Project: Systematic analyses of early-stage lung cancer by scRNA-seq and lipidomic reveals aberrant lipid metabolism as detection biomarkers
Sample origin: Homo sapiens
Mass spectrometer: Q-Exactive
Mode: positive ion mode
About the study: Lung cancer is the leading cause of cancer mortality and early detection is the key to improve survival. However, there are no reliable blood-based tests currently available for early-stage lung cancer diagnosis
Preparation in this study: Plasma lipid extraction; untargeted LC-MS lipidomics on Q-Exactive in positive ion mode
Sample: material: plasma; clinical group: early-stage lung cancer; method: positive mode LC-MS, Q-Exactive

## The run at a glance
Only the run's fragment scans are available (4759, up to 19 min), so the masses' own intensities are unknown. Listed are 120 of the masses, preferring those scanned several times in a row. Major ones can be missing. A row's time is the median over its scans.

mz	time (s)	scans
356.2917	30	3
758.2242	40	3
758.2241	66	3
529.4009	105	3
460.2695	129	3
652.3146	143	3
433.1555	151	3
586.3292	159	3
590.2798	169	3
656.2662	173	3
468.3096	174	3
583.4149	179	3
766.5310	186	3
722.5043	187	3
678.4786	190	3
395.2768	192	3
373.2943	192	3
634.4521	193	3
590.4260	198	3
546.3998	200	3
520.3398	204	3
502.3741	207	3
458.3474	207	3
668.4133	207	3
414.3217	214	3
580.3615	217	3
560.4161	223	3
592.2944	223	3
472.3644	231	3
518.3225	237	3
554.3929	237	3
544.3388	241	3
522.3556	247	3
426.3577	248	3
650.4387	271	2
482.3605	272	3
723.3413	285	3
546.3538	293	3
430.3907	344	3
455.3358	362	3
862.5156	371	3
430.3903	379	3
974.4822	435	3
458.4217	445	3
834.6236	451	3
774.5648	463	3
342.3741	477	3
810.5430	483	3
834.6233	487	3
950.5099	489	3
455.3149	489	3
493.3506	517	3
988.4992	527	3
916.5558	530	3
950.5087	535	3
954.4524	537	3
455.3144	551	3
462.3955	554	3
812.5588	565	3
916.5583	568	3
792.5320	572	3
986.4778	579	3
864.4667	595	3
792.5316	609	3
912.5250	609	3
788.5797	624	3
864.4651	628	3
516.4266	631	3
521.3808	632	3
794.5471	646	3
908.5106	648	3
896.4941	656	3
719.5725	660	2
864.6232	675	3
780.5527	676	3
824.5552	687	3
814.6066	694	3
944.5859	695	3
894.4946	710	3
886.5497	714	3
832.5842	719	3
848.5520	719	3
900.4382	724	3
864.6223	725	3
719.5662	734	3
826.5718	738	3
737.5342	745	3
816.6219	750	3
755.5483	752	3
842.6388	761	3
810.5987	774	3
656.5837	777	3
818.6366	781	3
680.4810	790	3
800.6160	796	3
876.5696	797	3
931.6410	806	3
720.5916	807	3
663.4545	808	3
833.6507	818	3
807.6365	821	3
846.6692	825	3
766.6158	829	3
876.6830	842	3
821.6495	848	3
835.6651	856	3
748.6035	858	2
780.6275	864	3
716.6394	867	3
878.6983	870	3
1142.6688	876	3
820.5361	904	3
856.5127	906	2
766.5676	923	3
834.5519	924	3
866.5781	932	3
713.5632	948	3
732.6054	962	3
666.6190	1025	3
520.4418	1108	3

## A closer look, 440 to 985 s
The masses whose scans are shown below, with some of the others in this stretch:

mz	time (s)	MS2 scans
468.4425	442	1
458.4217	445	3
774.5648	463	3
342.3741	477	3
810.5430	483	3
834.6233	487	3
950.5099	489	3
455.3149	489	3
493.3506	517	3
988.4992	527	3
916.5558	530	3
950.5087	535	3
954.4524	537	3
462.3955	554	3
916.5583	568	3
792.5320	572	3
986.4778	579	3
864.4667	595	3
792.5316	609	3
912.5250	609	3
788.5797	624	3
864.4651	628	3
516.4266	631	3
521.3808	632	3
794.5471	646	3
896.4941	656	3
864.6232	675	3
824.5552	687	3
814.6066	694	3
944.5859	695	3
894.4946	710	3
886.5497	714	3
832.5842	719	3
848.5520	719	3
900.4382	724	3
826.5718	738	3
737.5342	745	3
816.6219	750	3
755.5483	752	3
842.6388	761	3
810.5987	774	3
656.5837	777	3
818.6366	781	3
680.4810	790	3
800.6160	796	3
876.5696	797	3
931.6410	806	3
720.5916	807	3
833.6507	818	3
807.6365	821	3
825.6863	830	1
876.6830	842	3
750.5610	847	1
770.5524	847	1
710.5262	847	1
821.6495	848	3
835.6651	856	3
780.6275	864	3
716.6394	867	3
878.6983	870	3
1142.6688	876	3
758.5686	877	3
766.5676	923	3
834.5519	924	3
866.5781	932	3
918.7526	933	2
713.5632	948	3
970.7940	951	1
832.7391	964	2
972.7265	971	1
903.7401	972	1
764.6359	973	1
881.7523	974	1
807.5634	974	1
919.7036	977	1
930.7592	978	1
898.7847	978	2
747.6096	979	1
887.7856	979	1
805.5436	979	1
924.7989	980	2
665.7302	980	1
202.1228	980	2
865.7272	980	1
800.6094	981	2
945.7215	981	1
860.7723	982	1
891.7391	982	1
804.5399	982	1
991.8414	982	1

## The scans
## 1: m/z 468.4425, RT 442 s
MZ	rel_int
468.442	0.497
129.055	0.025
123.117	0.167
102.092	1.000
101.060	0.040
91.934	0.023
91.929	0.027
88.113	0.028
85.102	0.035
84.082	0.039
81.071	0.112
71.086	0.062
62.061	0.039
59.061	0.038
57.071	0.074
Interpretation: Best formula C29H57NO3 as [M+H]+; not identified further.
Peak assignments:
  57.071: C4H9+
  71.086: C5H11+
  81.071: C6H9+
  101.060: C5H9O2+
  102.092: C5H12NO+
  123.117: C9H15+
  468.442: C29H58NO3+ (precursor)

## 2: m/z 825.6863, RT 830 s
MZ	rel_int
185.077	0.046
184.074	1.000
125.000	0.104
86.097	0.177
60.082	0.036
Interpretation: The ion is C48H94N2O6P+.
Peak assignments:
  86.097: C5H12N+
  125.000: C2H6O4P+
  184.074: C5H15NO4P+

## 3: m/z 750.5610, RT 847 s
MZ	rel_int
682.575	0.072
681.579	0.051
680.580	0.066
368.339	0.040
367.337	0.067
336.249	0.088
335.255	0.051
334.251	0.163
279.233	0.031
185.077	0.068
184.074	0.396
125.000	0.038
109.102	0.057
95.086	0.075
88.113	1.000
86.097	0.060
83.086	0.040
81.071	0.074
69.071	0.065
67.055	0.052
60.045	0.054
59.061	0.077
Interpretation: Best ion formula, uncertain: C40H81NO9P+. A better scan would help confirm this.
Peak assignments:
  60.045: C2H6NO+
  67.055: C5H7+
  69.071: C5H9+
  81.071: C6H9+
  83.086: C6H11+
  86.097: C5H12N+
  88.113: C5H14N+
  95.086: C7H11+
  109.102: C8H13+
  184.074: C5H15NO4P+
  334.251: C17H37NO3P+
  367.337: C27H43+

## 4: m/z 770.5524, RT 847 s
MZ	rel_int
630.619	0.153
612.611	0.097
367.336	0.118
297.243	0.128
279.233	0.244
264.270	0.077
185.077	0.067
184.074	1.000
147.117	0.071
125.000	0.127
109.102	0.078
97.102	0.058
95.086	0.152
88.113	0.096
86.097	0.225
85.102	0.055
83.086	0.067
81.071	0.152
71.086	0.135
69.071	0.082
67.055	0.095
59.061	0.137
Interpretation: By mass alone: 147.117 C11H15+, 109.102 C8H13+, 97.102 C7H13+, 95.086 C7H11+, 88.113 C5H14N+, 86.097 C5H12N+, 85.102 C6H13+, 83.086 C6H11+, 81.071 C6H9+, 71.086 C5H11+, 69.071 C5H9+, 67.055 C5H7+, 59.061 C2H7N2+.

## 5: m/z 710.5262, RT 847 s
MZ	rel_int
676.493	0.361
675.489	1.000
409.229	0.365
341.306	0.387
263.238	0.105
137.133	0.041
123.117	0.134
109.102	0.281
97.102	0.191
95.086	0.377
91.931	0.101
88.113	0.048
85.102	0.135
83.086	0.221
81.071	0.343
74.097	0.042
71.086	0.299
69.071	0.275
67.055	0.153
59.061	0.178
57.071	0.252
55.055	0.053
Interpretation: Losses from the precursor: H2O + NH3 to 675.489. By mass alone: 123.117 C9H15+, 109.102 C8H13+, 97.102 C7H13+, 95.086 C7H11+, 85.102 C6H13+, 83.086 C6H11+, 81.071 C6H9+, 71.086 C5H11+, 69.071 C5H9+, 67.055 C5H7+, 59.061 C2H7N2+, 57.071 C4H9+, 55.055 C4H7+.

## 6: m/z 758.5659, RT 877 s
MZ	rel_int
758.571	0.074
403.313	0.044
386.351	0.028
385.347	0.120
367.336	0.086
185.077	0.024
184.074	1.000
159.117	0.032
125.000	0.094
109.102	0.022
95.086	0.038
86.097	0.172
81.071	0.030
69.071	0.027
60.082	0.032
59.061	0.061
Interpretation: [M+H]+ of PC 34:2, C42H80NO8P.
Peak assignments:
  86.097: C5H12N+
  125.000: C2H6O4P+
  184.074: C5H15NO4P+
  367.336: C27H43+
  385.347: C27H45O+
  758.571: C42H81NO8P+ (precursor)

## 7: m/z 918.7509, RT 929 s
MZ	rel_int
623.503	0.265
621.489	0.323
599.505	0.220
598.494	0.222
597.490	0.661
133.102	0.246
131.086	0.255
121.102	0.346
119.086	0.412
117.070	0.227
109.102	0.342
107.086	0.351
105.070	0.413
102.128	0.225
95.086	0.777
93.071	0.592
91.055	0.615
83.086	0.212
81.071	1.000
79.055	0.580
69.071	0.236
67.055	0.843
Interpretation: The ion is C59H100NO6+. Likely class: Glycerolipids.
Peak assignments:
  67.055: C5H7+
  69.071: C5H9+
  79.055: C6H7+
  81.071: C6H9+
  83.086: C6H11+
  91.055: C7H7+
  93.071: C7H9+
  95.086: C7H11+
  105.070: C8H9+
  107.086: C8H11+
  109.102: C8H13+
  117.070: C9H9+
  119.086: C9H11+
  121.102: C9H13+
  131.086: C10H11+
  133.102: C10H13+
  597.490: C39H65O4+
  599.505: C39H67O4+
  621.489: C41H65O4+
  623.503: C41H67O4+

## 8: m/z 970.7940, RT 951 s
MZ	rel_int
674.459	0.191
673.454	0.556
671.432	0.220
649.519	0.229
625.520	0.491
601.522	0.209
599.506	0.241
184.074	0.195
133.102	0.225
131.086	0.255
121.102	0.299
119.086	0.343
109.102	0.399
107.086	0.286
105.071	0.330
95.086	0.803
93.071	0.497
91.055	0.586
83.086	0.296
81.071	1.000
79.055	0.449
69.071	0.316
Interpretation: Best ion formula, uncertain: C63H104NO6+.
Peak assignments:
  69.071: C5H9+
  79.055: C6H7+
  81.071: C6H9+
  83.086: C6H11+
  91.055: C7H7+
  93.071: C7H9+
  95.086: C7H11+
  105.071: C8H9+
  107.086: C8H11+
  109.102: C8H13+
  119.086: C9H11+
  121.102: C9H13+
  131.086: C10H11+
  133.102: C10H13+
  599.506: C39H67O4+
  601.522: C39H69O4+
  625.520: C41H69O4+
  649.519: C43H69O4+
  673.454: C43H61O6+

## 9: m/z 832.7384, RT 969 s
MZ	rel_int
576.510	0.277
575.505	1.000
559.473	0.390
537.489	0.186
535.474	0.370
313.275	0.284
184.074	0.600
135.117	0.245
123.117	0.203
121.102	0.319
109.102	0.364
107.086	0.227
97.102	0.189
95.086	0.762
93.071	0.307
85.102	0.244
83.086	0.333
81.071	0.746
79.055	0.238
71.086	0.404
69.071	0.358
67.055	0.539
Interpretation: Lipid: TG 49:3 (C52H94O6, [M+NH4]+). Sum composition; the individual chains are not resolved.
Peak assignments:
  67.055: C5H7+
  69.071: C5H9+
  71.086: C5H11+
  79.055: C6H7+
  81.071: C6H9+
  83.086: C6H11+
  85.102: C6H13+
  93.071: C7H9+
  95.086: C7H11+
  97.102: C7H13+
  107.086: C8H11+
  109.102: C8H13+
  121.102: C9H13+
  123.117: C9H15+
  135.117: C10H15+
  313.275: C19H37O3+
  535.474: C34H63O4+
  537.489: C34H65O4+
  559.473: C36H63O4+
  575.505: C37H67O4+

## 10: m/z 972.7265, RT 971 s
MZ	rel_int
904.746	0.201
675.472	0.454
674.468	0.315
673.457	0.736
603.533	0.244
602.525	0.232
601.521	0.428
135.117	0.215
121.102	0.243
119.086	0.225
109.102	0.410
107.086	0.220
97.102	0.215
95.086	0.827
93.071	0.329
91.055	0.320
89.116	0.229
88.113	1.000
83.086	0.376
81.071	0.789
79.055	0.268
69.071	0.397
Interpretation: By mass alone: 135.117 C10H15+, 121.102 C9H13+, 119.086 C9H11+, 109.102 C8H13+, 107.086 C8H11+, 97.102 C7H13+, 95.086 C7H11+, 93.071 C7H9+, 91.055 C7H7+, 88.113 C5H14N+, 83.086 C6H11+, 81.071 C6H9+, 79.055 C6H7+, 69.071 C5H9+. Commonly read as 91.055 (benzyl or tropylium), though other structures fit.

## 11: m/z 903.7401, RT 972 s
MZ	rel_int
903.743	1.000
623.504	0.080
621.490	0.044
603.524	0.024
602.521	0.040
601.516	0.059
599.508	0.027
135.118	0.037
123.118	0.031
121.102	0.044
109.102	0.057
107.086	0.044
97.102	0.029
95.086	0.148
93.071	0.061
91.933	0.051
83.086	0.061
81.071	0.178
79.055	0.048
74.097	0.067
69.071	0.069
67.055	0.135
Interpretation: C57H100NaO6+; most likely C57H100O6 as [M+Na]+. No structure assigned. Likely class: Glycerolipids.
Peak assignments:
  67.055: C5H7+
  69.071: C5H9+
  79.055: C6H7+
  81.071: C6H9+
  83.086: C6H11+
  93.071: C7H9+
  95.086: C7H11+
  97.102: C7H13+
  107.086: C8H11+
  109.102: C8H13+
  121.102: C9H13+
  123.118: C9H15+
  135.118: C10H15+
  903.743: C57H100NaO6+ (precursor)

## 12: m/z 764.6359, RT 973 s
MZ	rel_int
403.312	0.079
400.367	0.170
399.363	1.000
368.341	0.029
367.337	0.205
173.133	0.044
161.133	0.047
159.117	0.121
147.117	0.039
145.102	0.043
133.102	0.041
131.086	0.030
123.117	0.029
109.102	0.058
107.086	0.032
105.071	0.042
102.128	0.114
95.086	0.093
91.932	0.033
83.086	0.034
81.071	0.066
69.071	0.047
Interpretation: By mass alone: 159.117 C12H15+, 109.102 C8H13+, 102.128 C6H16N+, 95.086 C7H11+, 81.071 C6H9+.

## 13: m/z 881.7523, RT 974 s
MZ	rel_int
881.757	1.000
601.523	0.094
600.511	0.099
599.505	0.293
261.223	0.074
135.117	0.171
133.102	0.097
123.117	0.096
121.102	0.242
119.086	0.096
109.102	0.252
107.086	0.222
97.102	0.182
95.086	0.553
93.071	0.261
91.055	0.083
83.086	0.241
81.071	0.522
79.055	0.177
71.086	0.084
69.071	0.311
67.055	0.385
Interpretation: Elutes with scan 11, and together they fit one molecule, C57H100O6, as [M+Na]+ there and [M+H]+ here. Without that clue: Best ion formula, uncertain: C55H102NaO6+. A better scan would help confirm this.
Peak assignments:
  67.055: C5H7+
  69.071: C5H9+
  71.086: C5H11+
  79.055: C6H7+
  81.071: C6H9+
  83.086: C6H11+
  91.055: C7H7+
  93.071: C7H9+
  95.086: C7H11+
  97.102: C7H13+
  107.086: C8H11+
  109.102: C8H13+
  119.086: C9H11+
  121.102: C9H13+
  123.117: C9H15+
  133.102: C10H13+
  135.117: C10H15+
  261.223: C18H29O+
  881.757: C55H102NaO6+ (precursor)

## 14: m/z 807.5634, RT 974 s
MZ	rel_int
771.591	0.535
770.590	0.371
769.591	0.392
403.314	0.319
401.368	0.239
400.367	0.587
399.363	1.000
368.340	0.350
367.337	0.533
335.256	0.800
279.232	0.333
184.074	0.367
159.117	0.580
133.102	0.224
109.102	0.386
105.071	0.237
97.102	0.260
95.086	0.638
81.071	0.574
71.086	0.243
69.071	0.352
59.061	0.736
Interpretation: Losses from the precursor: HCl to 771.591. By mass alone: 159.117 C12H15+, 133.102 C10H13+, 109.102 C8H13+, 105.071 C8H9+, 97.102 C7H13+, 95.086 C7H11+, 81.071 C6H9+, 71.086 C5H11+, 69.071 C5H9+, 59.061 C2H7N2+.

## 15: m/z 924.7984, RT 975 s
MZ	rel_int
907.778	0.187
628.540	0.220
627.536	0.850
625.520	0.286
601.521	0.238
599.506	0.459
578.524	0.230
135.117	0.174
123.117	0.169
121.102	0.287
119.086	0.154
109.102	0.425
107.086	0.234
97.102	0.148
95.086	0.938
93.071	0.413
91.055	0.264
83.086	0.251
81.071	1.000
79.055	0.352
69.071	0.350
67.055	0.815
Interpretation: [M+NH4]+ of TG 56:6, C59H102O6 (rule-based lipid annotation).
Peak assignments:
  67.055: C5H7+
  69.071: C5H9+
  79.055: C6H7+
  81.071: C6H9+
  83.086: C6H11+
  91.055: C7H7+
  93.071: C7H9+
  95.086: C7H11+
  97.102: C7H13+
  107.086: C8H11+
  109.102: C8H13+
  119.086: C9H11+
  121.102: C9H13+
  123.117: C9H15+
  135.117: C10H15+
  599.506: C39H67O4+
  601.521: C39H69O4+
  625.520: C41H69O4+
  627.536: C41H71O4+
  907.778: C59H103O6+ (loss of NH3)

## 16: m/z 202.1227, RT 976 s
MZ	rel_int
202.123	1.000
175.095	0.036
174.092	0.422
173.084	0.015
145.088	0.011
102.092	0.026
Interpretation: Tentatively 6-ethoxy-2,4-dimethylquinoline, CCOc1ccc2nc(C)cc(C)c2c1 (C13H15NO, [M+H]+).
Peak assignments:
  102.092: C5H12NO+ (loss of C8H4)
  174.092: C11H12NO+ (loss of C2H4)
  202.123: C13H16NO+ (precursor)
Chance of each structure for C13H15NO [M+H]+:
  6-ethoxy-2,4-dimethylquinoline, CCOc1ccc2nc(C)cc(C)c2c1 0.66
  not listed 0.34

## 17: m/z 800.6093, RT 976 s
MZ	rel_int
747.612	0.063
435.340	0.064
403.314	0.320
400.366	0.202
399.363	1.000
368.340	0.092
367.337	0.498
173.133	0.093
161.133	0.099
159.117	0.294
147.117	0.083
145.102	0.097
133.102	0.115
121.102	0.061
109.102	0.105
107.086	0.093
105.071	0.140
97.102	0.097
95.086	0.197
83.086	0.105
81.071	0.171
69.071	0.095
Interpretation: By mass alone: 173.133 C13H17+, 161.133 C12H17+, 159.117 C12H15+, 147.117 C11H15+, 145.102 C11H13+, 133.102 C10H13+, 121.102 C9H13+, 109.102 C8H13+, 107.086 C8H11+, 105.071 C8H9+, 97.102 C7H13+, 95.086 C7H11+, 83.086 C6H11+, 81.071 C6H9+, 69.071 C5H9+.

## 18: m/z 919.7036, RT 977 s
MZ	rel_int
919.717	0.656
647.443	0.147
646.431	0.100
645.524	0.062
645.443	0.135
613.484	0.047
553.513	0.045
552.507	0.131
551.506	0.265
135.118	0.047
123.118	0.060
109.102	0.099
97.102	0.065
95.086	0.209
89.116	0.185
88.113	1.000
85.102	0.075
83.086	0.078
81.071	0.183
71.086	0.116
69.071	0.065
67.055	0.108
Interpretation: By mass alone: 123.118 C9H15+, 109.102 C8H13+, 97.102 C7H13+, 95.086 C7H11+, 88.113 C5H14N+, 85.102 C6H13+, 83.086 C6H11+, 81.071 C6H9+, 71.086 C5H11+, 69.071 C5H9+, 67.055 C5H7+.

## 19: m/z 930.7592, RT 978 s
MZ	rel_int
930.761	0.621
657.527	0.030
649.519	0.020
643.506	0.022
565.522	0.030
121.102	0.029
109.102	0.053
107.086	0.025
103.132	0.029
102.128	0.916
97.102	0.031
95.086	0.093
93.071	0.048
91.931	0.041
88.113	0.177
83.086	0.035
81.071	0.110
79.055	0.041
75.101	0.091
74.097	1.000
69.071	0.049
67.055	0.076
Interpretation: Best ion formula, uncertain: C59H102NaO6+. The selected precursor is its M+1 isotope peak.

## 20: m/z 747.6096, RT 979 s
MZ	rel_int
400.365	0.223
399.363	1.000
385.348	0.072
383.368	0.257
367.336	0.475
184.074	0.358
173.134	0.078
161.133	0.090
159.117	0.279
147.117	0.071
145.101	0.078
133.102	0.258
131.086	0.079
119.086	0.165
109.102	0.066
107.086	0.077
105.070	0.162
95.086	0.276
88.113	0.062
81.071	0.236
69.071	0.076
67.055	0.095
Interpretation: By mass alone: 173.134 C13H17+, 161.133 C12H17+, 159.117 C12H15+, 147.117 C11H15+, 145.101 C11H13+, 133.102 C10H13+, 131.086 C10H11+, 119.086 C9H11+, 109.102 C8H13+, 107.086 C8H11+, 105.070 C8H9+, 95.086 C7H11+, 88.113 C5H14N+, 81.071 C6H9+, 69.071 C5H9+, 67.055 C5H7+.

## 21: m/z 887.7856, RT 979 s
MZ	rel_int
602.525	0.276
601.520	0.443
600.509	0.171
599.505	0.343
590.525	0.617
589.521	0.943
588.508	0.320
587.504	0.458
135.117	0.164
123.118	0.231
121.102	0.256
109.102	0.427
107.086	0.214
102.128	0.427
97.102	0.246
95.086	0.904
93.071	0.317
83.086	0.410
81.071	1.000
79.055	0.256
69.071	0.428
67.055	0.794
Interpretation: The ion is C56H104NO6+. Likely class: Glycerolipids. The selected precursor is its M+1 isotope peak.

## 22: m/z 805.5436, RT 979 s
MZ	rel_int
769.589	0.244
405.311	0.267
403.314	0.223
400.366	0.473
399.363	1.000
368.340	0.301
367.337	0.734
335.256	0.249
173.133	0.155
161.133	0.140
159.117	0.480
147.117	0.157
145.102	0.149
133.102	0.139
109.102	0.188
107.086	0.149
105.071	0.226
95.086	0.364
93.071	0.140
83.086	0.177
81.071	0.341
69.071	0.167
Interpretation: By mass alone: 173.133 C13H17+, 161.133 C12H17+, 159.117 C12H15+, 147.117 C11H15+, 145.102 C11H13+, 133.102 C10H13+, 109.102 C8H13+, 107.086 C8H11+, 105.071 C8H9+, 95.086 C7H11+, 93.071 C7H9+, 83.086 C6H11+, 81.071 C6H9+, 69.071 C5H9+.

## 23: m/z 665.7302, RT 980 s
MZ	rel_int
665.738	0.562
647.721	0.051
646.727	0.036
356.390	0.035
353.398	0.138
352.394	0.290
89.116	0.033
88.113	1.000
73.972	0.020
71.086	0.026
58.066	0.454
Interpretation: By mass alone: 88.113 C5H14N+, 58.066 C3H8N+. Tentative formulas, best first: C44H93N2O+ 0.45.

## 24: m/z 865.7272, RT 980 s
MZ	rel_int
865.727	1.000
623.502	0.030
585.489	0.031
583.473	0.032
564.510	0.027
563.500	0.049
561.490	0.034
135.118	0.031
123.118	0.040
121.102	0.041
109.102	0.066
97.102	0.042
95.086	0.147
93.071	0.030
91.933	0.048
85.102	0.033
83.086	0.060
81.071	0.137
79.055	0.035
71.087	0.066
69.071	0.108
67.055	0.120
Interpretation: C54H98NaO6+; most likely C54H98O6 as [M+Na]+. No structure assigned. Likely class: Glycerolipids.
Peak assignments:
  67.055: C5H7+
  69.071: C5H9+
  71.087: C5H11+
  79.055: C6H7+
  81.071: C6H9+
  83.086: C6H11+
  85.102: C6H13+
  93.071: C7H9+
  95.086: C7H11+
  97.102: C7H13+
  109.102: C8H13+
  121.102: C9H13+
  123.118: C9H15+
  135.118: C10H15+
  623.502: C39H68NaO4+
  865.727: C54H98NaO6+ (precursor)

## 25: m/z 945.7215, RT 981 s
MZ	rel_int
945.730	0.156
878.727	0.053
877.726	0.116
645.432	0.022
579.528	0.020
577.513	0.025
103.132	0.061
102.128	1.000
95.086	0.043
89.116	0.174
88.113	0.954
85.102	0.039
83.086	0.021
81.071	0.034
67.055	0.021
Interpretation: Elutes with scan 15, and the two masses fit one molecule, C59H102O6, as [M+NH4]+ there and [M+K]+ here. From this scan alone: By mass alone: 102.128 C6H16N+, 88.113 C5H14N+.

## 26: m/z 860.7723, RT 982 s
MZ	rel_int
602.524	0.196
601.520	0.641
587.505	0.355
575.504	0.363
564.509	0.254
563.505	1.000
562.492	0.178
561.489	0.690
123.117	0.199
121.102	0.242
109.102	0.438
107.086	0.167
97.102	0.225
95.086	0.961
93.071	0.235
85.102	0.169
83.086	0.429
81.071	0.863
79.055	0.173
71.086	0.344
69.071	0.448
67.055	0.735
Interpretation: Comes out with scan 24, and together they fit one molecule, C54H98O6, as [M+Na]+ there and [M+NH4]+ here. Level 3: TG 51:3 | C54H98O6 | [M+NH4]+.
Peak assignments:
  67.055: C5H7+
  69.071: C5H9+
  71.086: C5H11+
  79.055: C6H7+
  81.071: C6H9+
  83.086: C6H11+
  85.102: C6H13+
  93.071: C7H9+
  95.086: C7H11+
  97.102: C7H13+
  107.086: C8H11+
  109.102: C8H13+
  121.102: C9H13+
  123.117: C9H15+
  561.489: C36H65O4+
  563.505: C36H67O4+
  575.504: C37H67O4+
  587.505: C38H67O4+
  601.520: C39H69O4+

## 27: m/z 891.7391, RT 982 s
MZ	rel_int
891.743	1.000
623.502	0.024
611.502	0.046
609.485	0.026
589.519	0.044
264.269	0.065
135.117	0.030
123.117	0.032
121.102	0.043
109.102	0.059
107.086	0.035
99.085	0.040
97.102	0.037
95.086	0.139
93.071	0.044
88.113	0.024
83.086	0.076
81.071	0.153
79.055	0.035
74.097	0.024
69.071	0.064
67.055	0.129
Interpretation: Best ion formula, uncertain: C56H100NaO6+.
Peak assignments:
  67.055: C5H7+
  69.071: C5H9+
  79.055: C6H7+
  81.071: C6H9+
  83.086: C6H11+
  93.071: C7H9+
  95.086: C7H11+
  97.102: C7H13+
  107.086: C8H11+
  109.102: C8H13+
  121.102: C9H13+
  123.117: C9H15+
  135.117: C10H15+
  609.485: C38H66NaO4+
  611.502: C38H68NaO4+
  623.502: C39H68NaO4+
  891.743: C56H100NaO6+ (precursor)

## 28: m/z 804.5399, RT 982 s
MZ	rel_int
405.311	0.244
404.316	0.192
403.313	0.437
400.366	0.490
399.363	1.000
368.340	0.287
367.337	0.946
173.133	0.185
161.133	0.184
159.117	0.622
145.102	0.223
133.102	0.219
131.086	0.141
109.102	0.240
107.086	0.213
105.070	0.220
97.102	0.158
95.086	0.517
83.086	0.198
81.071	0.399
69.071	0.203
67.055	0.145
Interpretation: By mass alone: 173.133 C13H17+, 161.133 C12H17+, 159.117 C12H15+, 145.102 C11H13+, 133.102 C10H13+, 131.086 C10H11+, 109.102 C8H13+, 107.086 C8H11+, 105.070 C8H9+, 97.102 C7H13+, 95.086 C7H11+, 83.086 C6H11+, 81.071 C6H9+, 69.071 C5H9+, 67.055 C5H7+.

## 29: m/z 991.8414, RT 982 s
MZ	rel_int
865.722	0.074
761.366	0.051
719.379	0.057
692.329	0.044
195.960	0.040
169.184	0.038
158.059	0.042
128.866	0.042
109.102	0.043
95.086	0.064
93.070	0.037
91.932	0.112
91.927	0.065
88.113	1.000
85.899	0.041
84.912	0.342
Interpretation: Best ion formula, uncertain: C63H111N2O6+. This ion alone may not settle the call.
Peak assignments:
  88.113: C5H14N+
  95.086: C7H11+
  109.102: C8H13+

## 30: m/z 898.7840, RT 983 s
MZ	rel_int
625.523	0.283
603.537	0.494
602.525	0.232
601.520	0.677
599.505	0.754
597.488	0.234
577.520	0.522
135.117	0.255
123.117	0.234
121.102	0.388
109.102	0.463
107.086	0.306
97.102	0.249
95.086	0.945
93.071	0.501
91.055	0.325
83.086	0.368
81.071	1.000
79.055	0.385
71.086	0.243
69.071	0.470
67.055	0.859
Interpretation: triacylglycerol; TG 54:5; C57H100O6; [M+NH4]+. Sum composition; the individual chains are not resolved.
Peak assignments:
  67.055: C5H7+
  69.071: C5H9+
  71.086: C5H11+
  79.055: C6H7+
  81.071: C6H9+
  83.086: C6H11+
  91.055: C7H7+
  93.071: C7H9+
  95.086: C7H11+
  97.102: C7H13+
  107.086: C8H11+
  109.102: C8H13+
  121.102: C9H13+
  123.117: C9H15+
  135.117: C10H15+
  577.520: C37H69O4+
  597.488: C39H65O4+
  599.505: C39H67O4+
  601.520: C39H69O4+
  603.537: C39H71O4+
  625.523: C41H69O4+

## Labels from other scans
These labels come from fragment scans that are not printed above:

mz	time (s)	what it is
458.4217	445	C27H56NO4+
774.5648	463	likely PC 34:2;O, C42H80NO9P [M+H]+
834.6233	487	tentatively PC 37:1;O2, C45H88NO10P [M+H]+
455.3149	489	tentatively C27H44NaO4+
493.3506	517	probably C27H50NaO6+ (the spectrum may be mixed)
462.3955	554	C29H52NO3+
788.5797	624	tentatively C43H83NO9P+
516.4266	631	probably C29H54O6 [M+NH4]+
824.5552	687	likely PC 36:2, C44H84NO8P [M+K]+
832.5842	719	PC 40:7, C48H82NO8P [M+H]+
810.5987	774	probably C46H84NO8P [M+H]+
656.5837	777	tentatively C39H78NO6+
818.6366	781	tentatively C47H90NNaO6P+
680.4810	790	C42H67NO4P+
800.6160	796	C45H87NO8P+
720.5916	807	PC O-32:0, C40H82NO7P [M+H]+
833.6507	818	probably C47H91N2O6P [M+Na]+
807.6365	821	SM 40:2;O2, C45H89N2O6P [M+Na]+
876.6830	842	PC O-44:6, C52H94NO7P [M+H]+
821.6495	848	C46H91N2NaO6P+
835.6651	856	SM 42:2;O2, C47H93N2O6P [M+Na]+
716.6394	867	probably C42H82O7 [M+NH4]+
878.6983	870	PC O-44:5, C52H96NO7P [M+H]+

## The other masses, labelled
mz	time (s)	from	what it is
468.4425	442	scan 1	probably C29H57NO3 [M+H]+
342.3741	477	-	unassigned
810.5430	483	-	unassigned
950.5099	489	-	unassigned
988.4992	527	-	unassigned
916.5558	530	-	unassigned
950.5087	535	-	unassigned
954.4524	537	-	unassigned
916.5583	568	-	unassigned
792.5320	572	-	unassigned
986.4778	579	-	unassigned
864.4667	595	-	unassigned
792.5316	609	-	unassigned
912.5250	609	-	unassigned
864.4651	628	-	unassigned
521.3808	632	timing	probably [M+Na]+ of the molecule that gives 516.4266 (C29H54O6)
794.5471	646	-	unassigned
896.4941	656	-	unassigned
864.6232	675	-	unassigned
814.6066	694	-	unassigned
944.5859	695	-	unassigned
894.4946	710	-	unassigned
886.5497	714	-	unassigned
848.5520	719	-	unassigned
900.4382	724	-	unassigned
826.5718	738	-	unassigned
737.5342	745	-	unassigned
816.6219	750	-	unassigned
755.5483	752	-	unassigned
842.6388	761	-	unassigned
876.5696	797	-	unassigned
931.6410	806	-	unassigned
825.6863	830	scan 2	C48H94N2O6P+
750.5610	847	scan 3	tentatively C40H81NO9P+
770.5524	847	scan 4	unassigned
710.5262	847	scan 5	unassigned
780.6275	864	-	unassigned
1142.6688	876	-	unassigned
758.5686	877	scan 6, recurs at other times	PC 34:2, C42H80NO8P [M+H]+ (perhaps background, or a peak's tail)
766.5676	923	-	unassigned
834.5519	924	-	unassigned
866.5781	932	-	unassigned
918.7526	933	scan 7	C59H100NO6+
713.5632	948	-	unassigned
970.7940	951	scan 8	tentatively C63H104NO6+
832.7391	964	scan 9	TG 49:3, C52H94O6 [M+NH4]+
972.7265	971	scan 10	unassigned
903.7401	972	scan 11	probably C57H100O6 [M+Na]+
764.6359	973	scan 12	unassigned
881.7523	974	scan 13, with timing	tentatively C55H102NaO6+, though it may just be [M+H]+ of the molecule that gives 898.7847 (TG 54:5)
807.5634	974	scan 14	unassigned
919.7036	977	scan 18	unassigned
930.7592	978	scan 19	perhaps an isotope peak of C59H102NaO6+
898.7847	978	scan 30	TG 54:5, C57H100O6 [M+NH4]+
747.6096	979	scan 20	unassigned
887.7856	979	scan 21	perhaps an isotope peak of C56H104NO6+
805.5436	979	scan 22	unassigned
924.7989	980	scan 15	TG 56:6, C59H102O6 [M+NH4]+
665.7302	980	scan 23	unassigned
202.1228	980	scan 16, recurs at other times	tentatively 6-ethoxy-2,4-dimethylquinoline, C13H15NO [M+H]+ (perhaps background, or a peak's tail)
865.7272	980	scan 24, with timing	probably [M+Na]+ of the molecule that gives 860.7723 (TG 51:3)
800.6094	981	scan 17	unassigned
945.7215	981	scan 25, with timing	probably [M+K]+ of the molecule that gives 924.7989 (TG 56:6)
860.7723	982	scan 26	TG 51:3, C54H98O6 [M+NH4]+
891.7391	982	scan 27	tentatively C56H100NaO6+
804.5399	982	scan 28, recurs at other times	unassigned (perhaps background, or a peak's tail)
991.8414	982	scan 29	tentatively C63H111N2O6+

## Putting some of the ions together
- At 631 s, 2 masses probably come from one molecule, C29H54O6: 516.4266 [M+NH4]+ and 521.3808 [M+Na]+.
- At 980 s, 2 masses probably come from one molecule, TG 56:6 (C59H102O6): 924.7989 [M+NH4]+ and 945.7215 [M+K]+.
- At 982 s, 2 masses probably come from one molecule, TG 51:3 (C54H98O6): 860.7723 [M+NH4]+ and 865.7272 [M+Na]+.